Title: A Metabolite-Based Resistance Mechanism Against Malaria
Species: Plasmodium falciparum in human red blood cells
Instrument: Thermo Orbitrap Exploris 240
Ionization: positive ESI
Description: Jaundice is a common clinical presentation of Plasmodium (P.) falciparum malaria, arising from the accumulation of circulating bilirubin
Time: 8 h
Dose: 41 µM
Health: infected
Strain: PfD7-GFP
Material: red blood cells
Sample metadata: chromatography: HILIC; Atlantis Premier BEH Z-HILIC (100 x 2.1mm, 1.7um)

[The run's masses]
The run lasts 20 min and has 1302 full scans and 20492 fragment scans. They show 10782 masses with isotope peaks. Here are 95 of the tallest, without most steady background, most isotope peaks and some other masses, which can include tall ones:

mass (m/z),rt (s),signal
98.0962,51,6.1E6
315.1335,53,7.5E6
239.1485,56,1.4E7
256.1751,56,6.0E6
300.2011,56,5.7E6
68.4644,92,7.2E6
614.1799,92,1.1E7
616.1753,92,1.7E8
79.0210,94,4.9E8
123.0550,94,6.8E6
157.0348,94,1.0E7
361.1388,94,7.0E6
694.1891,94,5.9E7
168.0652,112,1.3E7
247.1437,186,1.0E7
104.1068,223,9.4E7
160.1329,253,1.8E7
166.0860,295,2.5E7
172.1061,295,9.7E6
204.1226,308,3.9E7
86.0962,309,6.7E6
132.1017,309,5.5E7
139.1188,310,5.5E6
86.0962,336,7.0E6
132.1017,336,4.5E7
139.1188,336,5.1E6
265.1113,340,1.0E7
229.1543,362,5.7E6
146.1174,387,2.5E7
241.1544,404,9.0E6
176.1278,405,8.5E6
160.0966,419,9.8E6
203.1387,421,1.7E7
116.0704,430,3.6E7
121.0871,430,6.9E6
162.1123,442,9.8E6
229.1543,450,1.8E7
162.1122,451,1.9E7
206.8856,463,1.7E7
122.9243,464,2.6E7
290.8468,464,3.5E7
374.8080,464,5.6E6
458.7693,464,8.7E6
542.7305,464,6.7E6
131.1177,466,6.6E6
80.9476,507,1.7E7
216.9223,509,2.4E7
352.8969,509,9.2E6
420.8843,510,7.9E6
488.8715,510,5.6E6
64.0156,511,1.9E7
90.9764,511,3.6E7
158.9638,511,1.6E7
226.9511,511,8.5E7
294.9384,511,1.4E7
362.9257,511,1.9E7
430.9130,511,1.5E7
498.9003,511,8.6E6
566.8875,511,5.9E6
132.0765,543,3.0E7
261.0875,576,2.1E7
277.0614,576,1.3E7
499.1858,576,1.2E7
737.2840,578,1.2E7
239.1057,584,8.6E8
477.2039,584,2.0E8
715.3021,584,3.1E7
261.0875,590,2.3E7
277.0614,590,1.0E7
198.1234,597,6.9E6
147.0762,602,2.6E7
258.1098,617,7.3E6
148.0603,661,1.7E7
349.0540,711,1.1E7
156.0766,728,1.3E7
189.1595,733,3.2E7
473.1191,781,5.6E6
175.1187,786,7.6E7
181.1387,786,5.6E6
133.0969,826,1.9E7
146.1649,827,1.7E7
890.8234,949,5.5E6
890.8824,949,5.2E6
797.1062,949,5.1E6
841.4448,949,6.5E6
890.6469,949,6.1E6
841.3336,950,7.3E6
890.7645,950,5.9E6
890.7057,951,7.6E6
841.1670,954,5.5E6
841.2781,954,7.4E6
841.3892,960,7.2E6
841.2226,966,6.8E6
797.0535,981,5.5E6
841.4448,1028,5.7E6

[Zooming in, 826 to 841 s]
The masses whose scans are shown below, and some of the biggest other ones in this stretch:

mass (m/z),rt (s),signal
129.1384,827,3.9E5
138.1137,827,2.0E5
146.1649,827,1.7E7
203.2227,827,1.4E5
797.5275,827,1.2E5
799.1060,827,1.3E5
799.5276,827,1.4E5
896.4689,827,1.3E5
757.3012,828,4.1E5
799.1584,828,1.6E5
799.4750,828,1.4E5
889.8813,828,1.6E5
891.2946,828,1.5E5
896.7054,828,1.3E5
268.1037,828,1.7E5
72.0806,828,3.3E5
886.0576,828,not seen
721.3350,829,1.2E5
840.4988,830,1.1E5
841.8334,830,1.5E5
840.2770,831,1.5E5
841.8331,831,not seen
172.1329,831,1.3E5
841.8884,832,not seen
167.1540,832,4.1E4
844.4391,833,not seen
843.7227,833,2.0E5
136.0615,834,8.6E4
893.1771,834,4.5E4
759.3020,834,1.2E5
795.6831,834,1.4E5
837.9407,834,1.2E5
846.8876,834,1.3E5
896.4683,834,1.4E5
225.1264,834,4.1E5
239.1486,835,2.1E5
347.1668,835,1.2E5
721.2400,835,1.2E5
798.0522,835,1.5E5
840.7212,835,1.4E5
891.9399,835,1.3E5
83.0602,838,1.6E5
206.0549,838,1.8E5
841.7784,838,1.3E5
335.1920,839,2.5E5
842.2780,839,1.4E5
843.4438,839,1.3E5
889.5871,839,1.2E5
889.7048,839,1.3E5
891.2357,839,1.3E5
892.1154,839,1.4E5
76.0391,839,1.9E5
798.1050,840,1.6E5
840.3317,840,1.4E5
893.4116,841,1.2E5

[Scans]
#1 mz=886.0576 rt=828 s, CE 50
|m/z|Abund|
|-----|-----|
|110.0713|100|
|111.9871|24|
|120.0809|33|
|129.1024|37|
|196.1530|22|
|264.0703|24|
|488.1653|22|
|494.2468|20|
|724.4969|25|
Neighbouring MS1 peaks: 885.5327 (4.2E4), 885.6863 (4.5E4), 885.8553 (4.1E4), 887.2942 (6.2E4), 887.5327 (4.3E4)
Fragments with one fitting formula: 129.1024 C6H13N2O+, 120.0809 C8H10N+, 110.0713 C5H8N3+. Commonly read as 120.0809 (phenylalanine immonium), 110.0713 (histidine immonium), though other structures fit.

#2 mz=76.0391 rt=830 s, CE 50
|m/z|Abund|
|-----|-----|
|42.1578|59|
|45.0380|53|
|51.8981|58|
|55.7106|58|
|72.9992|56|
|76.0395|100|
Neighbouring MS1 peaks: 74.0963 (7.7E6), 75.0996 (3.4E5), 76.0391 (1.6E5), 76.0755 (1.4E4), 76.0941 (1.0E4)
Ion formula probably C2H6NO2+. Some main peaks are unassigned, so the spectrum may be mixed.

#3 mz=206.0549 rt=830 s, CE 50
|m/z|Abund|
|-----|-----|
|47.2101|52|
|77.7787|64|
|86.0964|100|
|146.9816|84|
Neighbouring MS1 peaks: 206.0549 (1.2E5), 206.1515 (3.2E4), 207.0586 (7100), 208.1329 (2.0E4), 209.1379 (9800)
Likely Phosphocholine, C[N+](C)(C)CCOP(=O)([O-])O (C5H14NO4P, [M+Na]+). Estimated probability 0.88. Likely class: Organic phosphoric acids and derivatives.
Fragment ions:
146.9816 C2H5NaO4P+ (loss of C3H9N)
86.0964 C5H12N+ (loss of H2NaO4P)
Candidates for C5H14NO4P [M+Na]+, with the chance of each:
Phosphocholine, C[N+](C)(C)CCOP(=O)([O-])O, p=0.88
not listed, p=0.12

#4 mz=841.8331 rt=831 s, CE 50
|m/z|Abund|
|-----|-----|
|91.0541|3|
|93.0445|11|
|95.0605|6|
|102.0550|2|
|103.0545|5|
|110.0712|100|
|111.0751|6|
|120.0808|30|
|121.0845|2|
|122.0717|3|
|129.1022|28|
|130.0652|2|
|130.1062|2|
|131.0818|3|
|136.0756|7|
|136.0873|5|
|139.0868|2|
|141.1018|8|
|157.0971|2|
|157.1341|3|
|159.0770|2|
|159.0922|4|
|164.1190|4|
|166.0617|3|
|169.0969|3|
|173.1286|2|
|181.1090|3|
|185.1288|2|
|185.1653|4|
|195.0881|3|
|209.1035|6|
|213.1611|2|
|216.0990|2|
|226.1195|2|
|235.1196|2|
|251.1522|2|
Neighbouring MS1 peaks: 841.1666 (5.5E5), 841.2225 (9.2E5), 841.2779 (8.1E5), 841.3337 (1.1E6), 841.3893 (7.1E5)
Fragments with one fitting formula: 141.1018 C7H13N2O+, 136.0756 C8H10NO+, 129.1022 C6H13N2O+, 120.0808 C8H10N+, 110.0712 C5H8N3+, 95.0605 C5H7N2+, 93.0445 C5H5N2+. Commonly read as 120.0808 (phenylalanine immonium), 110.0712 (histidine immonium), though other structures fit.

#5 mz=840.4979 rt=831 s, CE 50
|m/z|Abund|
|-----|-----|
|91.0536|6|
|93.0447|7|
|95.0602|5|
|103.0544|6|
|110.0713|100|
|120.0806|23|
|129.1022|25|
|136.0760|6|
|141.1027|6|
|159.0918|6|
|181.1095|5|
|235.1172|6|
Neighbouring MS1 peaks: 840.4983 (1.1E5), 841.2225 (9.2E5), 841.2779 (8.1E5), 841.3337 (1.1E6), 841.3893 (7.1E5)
Fragments with one fitting formula: 159.0918 C10H11N2+, 136.0760 C8H10NO+, 129.1022 C6H13N2O+, 120.0806 C8H10N+, 110.0713 C5H8N3+, 103.0544 C8H7+, 95.0602 C5H7N2+, 93.0447 C5H5N2+. Commonly read as 120.0806 (phenylalanine immonium), 110.0713 (histidine immonium), though other structures fit. The spectrum may be mixed.

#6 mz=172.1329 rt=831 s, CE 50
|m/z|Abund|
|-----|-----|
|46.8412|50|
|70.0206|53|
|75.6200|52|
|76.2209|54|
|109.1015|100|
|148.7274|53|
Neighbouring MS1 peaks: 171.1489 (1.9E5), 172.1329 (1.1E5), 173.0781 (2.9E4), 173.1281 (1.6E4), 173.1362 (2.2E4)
Composition C9H18NO2+; not identified further. This scan alone may not settle the call. Some main peaks are unassigned, so the spectrum may be mixed.

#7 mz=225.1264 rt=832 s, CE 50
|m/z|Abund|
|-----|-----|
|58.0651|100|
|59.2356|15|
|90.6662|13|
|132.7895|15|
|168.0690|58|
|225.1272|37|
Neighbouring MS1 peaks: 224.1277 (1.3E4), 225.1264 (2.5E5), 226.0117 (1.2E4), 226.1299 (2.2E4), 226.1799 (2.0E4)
Composition C8H21N2O3S+; not identified further. Estimated probability 1.00. Likely class: Organic sulfonic acids and derivatives.
Fragment ions:
225.1272 C8H21N2O3S+ (precursor)
168.0690 C5H14NO3S+ (loss of C3H7N)
58.0651 C3H8N+ (loss of C5H13NO3S)

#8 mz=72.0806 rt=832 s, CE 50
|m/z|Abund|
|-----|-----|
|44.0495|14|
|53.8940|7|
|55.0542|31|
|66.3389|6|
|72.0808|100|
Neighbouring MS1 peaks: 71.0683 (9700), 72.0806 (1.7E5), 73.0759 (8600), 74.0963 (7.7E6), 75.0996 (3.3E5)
C4H10N+; most likely C4H9N as [M+H]+. No structure assigned. Estimated probability 0.86.
Fragment ions:
72.0808 C4H10N+ (precursor)
55.0542 C4H7+ (loss of NH3)
44.0495 C2H6N+ (loss of C2H4)
Candidates for C4H9N [M+H]+, with the chance of each:
Pyrrolidine, C1CCNC1, p=0.18
not listed, p=0.82

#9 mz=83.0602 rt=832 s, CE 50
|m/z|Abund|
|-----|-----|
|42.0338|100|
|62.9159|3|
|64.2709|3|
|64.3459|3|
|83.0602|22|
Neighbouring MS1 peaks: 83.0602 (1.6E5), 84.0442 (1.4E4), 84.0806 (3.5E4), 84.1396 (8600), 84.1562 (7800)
Composition C4H7N2+; not identified further. This scan alone may not settle the call. Estimated probability 0.97.
Fragment ions:
83.0602 C4H7N2+ (precursor)
42.0338 C2H4N+ (loss of C2H3N)

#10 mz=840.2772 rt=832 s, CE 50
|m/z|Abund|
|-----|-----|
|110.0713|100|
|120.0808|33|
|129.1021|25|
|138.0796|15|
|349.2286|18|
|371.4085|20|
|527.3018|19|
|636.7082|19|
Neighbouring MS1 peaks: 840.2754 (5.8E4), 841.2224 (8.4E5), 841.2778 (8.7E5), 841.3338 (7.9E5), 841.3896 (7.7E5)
Fragments with one fitting formula: 129.1021 C6H13N2O+, 120.0808 C8H10N+, 110.0713 C5H8N3+. Commonly read as 120.0808 (phenylalanine immonium), 110.0713 (histidine immonium), though other structures fit. The spectrum may be mixed.

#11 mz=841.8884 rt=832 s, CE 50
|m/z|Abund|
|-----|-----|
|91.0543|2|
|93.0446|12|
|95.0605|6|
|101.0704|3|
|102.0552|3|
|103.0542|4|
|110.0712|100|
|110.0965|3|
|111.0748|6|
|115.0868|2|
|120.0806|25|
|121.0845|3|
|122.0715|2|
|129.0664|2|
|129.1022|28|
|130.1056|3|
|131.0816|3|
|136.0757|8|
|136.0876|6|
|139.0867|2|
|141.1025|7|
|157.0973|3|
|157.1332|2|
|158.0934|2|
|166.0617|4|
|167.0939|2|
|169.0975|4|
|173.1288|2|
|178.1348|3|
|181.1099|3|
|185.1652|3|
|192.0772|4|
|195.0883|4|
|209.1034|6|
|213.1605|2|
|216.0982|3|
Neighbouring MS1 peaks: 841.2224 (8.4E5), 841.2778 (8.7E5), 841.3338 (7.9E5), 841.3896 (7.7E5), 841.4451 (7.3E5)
Fragments with one fitting formula: 141.1025 C7H13N2O+, 136.0757 C8H10NO+, 129.1022 C6H13N2O+, 120.0806 C8H10N+, 110.0712 C5H8N3+, 95.0605 C5H7N2+, 93.0446 C5H5N2+. Commonly read as 120.0806 (phenylalanine immonium), 110.0712 (histidine immonium), though other structures fit.

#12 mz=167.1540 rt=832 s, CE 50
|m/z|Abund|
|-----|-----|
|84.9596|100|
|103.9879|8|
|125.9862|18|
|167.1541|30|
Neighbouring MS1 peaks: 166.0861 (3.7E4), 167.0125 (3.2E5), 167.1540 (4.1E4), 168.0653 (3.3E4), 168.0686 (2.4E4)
Ion formula probably C10H19N2+. Some main peaks are unassigned, so the spectrum may be mixed. The spectrum may be mixed.

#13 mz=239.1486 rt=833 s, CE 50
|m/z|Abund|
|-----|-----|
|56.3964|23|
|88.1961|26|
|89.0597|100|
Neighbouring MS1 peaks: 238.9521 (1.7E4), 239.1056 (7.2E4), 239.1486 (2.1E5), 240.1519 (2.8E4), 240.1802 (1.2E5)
Composition C10H23O6+; not identified further. This scan alone may not settle the call. Estimated probability 0.93.
Fragment ions:
89.0597 C4H9O2+ (loss of C6H14O4)
Candidates for C10H22O6 [M+H]+, with the chance of each:
pentaethylene glycol, OCCOCCOCCOCCOCCO, p=0.42
not listed, p=0.58

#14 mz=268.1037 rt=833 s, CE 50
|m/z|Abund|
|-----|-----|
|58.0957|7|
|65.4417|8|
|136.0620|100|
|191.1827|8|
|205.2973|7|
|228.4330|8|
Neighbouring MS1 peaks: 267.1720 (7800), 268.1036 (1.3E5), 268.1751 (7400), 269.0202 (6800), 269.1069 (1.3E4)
Composition C10H14N5O4+; not identified further. This scan alone may not settle the call. Estimated probability 0.97.
Fragment ions:
136.0620 C5H6N5+ (loss of C5H8O4)
Candidates for C10H13N5O4 [M+H]+, with the chance of each:
2-(hydroxymethyl)-5-(2-imino-1H-purin-9-yl)oxolane-3,4-diol, N=c1nc2c(c[nH]1)ncn2C1OC(CO)C(O)C1O, p=0.14
Adenosine, Nc1ncnc2c1ncn2C1OC(CO)C(O)C1O, p=0.05
2-(6-aminopurin-9-yl)oxane-3,4,5-triol, Nc1ncnc2c1ncn2C1OCC(O)C(O)C1O, p=0.04
not listed, p=0.77

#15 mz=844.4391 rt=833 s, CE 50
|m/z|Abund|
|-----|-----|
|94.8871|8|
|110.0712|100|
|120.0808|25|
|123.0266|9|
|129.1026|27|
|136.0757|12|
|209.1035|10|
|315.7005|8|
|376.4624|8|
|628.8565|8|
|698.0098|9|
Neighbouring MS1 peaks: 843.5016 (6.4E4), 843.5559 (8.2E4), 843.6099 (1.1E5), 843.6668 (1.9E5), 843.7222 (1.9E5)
Ion formula probably C37H58N13O10+. This scan alone may not settle the call. Estimated probability 0.68.
Fragment ions:
209.1035 C9H13N4O2+
136.0757 C8H10NO+
129.1026 C6H13N2O+
120.0808 C8H10N+
110.0712 C5H8N3+

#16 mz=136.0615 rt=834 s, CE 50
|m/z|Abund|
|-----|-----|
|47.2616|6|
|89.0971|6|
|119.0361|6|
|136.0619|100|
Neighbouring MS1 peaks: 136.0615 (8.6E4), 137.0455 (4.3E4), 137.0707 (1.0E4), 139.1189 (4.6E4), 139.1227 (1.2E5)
Composition C5H6N5+; not identified further. This scan alone may not settle the call.

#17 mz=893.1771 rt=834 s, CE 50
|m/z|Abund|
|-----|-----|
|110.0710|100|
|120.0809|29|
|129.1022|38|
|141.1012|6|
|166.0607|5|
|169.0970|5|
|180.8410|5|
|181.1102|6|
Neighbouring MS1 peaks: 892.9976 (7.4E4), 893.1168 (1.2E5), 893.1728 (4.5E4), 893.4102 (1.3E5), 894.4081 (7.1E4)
Fragments with one fitting formula: 169.0970 C8H13N2O2+, 129.1022 C6H13N2O+, 120.0809 C8H10N+, 110.0710 C5H8N3+. Commonly read as 120.0809 (phenylalanine immonium), 110.0710 (histidine immonium), though other structures fit. The spectrum may be mixed.

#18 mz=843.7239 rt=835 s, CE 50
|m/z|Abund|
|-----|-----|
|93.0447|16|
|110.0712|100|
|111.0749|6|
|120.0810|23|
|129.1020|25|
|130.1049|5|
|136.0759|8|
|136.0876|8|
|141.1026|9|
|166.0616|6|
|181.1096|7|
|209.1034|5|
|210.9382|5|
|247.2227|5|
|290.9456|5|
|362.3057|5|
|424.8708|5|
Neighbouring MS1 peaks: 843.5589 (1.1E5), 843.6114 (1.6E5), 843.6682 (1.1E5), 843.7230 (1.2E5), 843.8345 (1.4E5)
Ion formula probably C53H96NO6+. What was isolated is the M+1 isotope of that ion. The spectrum may be mixed.

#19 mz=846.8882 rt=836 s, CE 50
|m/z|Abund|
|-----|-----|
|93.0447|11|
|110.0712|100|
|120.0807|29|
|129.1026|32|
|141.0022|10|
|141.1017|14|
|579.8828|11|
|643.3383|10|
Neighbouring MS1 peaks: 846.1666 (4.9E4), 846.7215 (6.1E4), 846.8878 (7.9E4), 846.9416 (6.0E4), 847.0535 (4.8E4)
Fragments with one fitting formula: 141.1017 C7H13N2O+, 129.1026 C6H13N2O+, 120.0807 C8H10N+, 110.0712 C5H8N3+, 93.0447 C5H5N2+. Commonly read as 120.0807 (phenylalanine immonium), 110.0712 (histidine immonium), though other structures fit. The spectrum may be mixed.

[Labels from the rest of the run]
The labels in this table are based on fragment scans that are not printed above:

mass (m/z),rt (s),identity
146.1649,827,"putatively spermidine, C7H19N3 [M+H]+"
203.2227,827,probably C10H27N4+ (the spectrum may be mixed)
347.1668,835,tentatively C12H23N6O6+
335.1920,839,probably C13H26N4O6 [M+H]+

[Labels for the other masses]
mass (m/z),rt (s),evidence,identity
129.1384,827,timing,probably [M+H-NH3]+ of the molecule that gives 146.1649 (putatively spermidine)
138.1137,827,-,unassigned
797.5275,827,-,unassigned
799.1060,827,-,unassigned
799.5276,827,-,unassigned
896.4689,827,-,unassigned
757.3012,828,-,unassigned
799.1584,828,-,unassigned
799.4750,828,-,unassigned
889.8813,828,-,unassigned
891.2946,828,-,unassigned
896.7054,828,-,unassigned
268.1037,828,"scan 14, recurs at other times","probably C10H14N5O4+ (perhaps background, or a peak's tail)"
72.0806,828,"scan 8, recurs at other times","probably C4H9N [M+H]+ (perhaps background, or a peak's tail)"
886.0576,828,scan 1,unassigned
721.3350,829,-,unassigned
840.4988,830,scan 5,unassigned
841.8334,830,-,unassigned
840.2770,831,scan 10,unassigned
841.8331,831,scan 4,unassigned
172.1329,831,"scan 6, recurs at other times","probably C9H18NO2+ (the spectrum may be mixed) (perhaps background, or a peak's tail)"
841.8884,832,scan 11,unassigned
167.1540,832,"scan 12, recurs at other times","tentatively C10H19N2+ (the spectrum may be mixed) (perhaps background, or a peak's tail)"
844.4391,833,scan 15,"tentatively C37H58N13O10+ (not in the survey scan, so doubtful)"
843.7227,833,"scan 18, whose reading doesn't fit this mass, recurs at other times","unassigned (perhaps background, or a peak's tail)"
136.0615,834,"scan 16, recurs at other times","probably C5H6N5+ (perhaps background, or a peak's tail)"
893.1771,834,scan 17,unassigned
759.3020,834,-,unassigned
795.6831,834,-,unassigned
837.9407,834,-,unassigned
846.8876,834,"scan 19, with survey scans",probably an isotope peak of 846.5538
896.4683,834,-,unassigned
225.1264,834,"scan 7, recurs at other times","C8H21N2O3S+ (perhaps background, or a peak's tail)"
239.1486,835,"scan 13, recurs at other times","probably C10H23O6+ (perhaps background, or a peak's tail)"
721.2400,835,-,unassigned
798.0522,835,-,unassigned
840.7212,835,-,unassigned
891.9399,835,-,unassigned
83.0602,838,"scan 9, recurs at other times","probably C4H7N2+ (perhaps background, or a peak's tail)"
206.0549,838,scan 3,"likely Phosphocholine, C5H14NO4P [M+Na]+"
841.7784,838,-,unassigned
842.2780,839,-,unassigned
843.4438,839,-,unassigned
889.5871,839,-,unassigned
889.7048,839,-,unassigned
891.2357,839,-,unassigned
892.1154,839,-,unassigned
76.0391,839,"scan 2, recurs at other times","tentatively C2H6NO2+ (the spectrum may be mixed) (perhaps background, or a peak's tail)"
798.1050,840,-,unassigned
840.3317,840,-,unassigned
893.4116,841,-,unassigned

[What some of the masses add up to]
- At 827 s, 2 masses probably come from one molecule, putatively spermidine (C7H19N3): 146.1649 [M+H]+ and 129.1384 [M+H-NH3]+.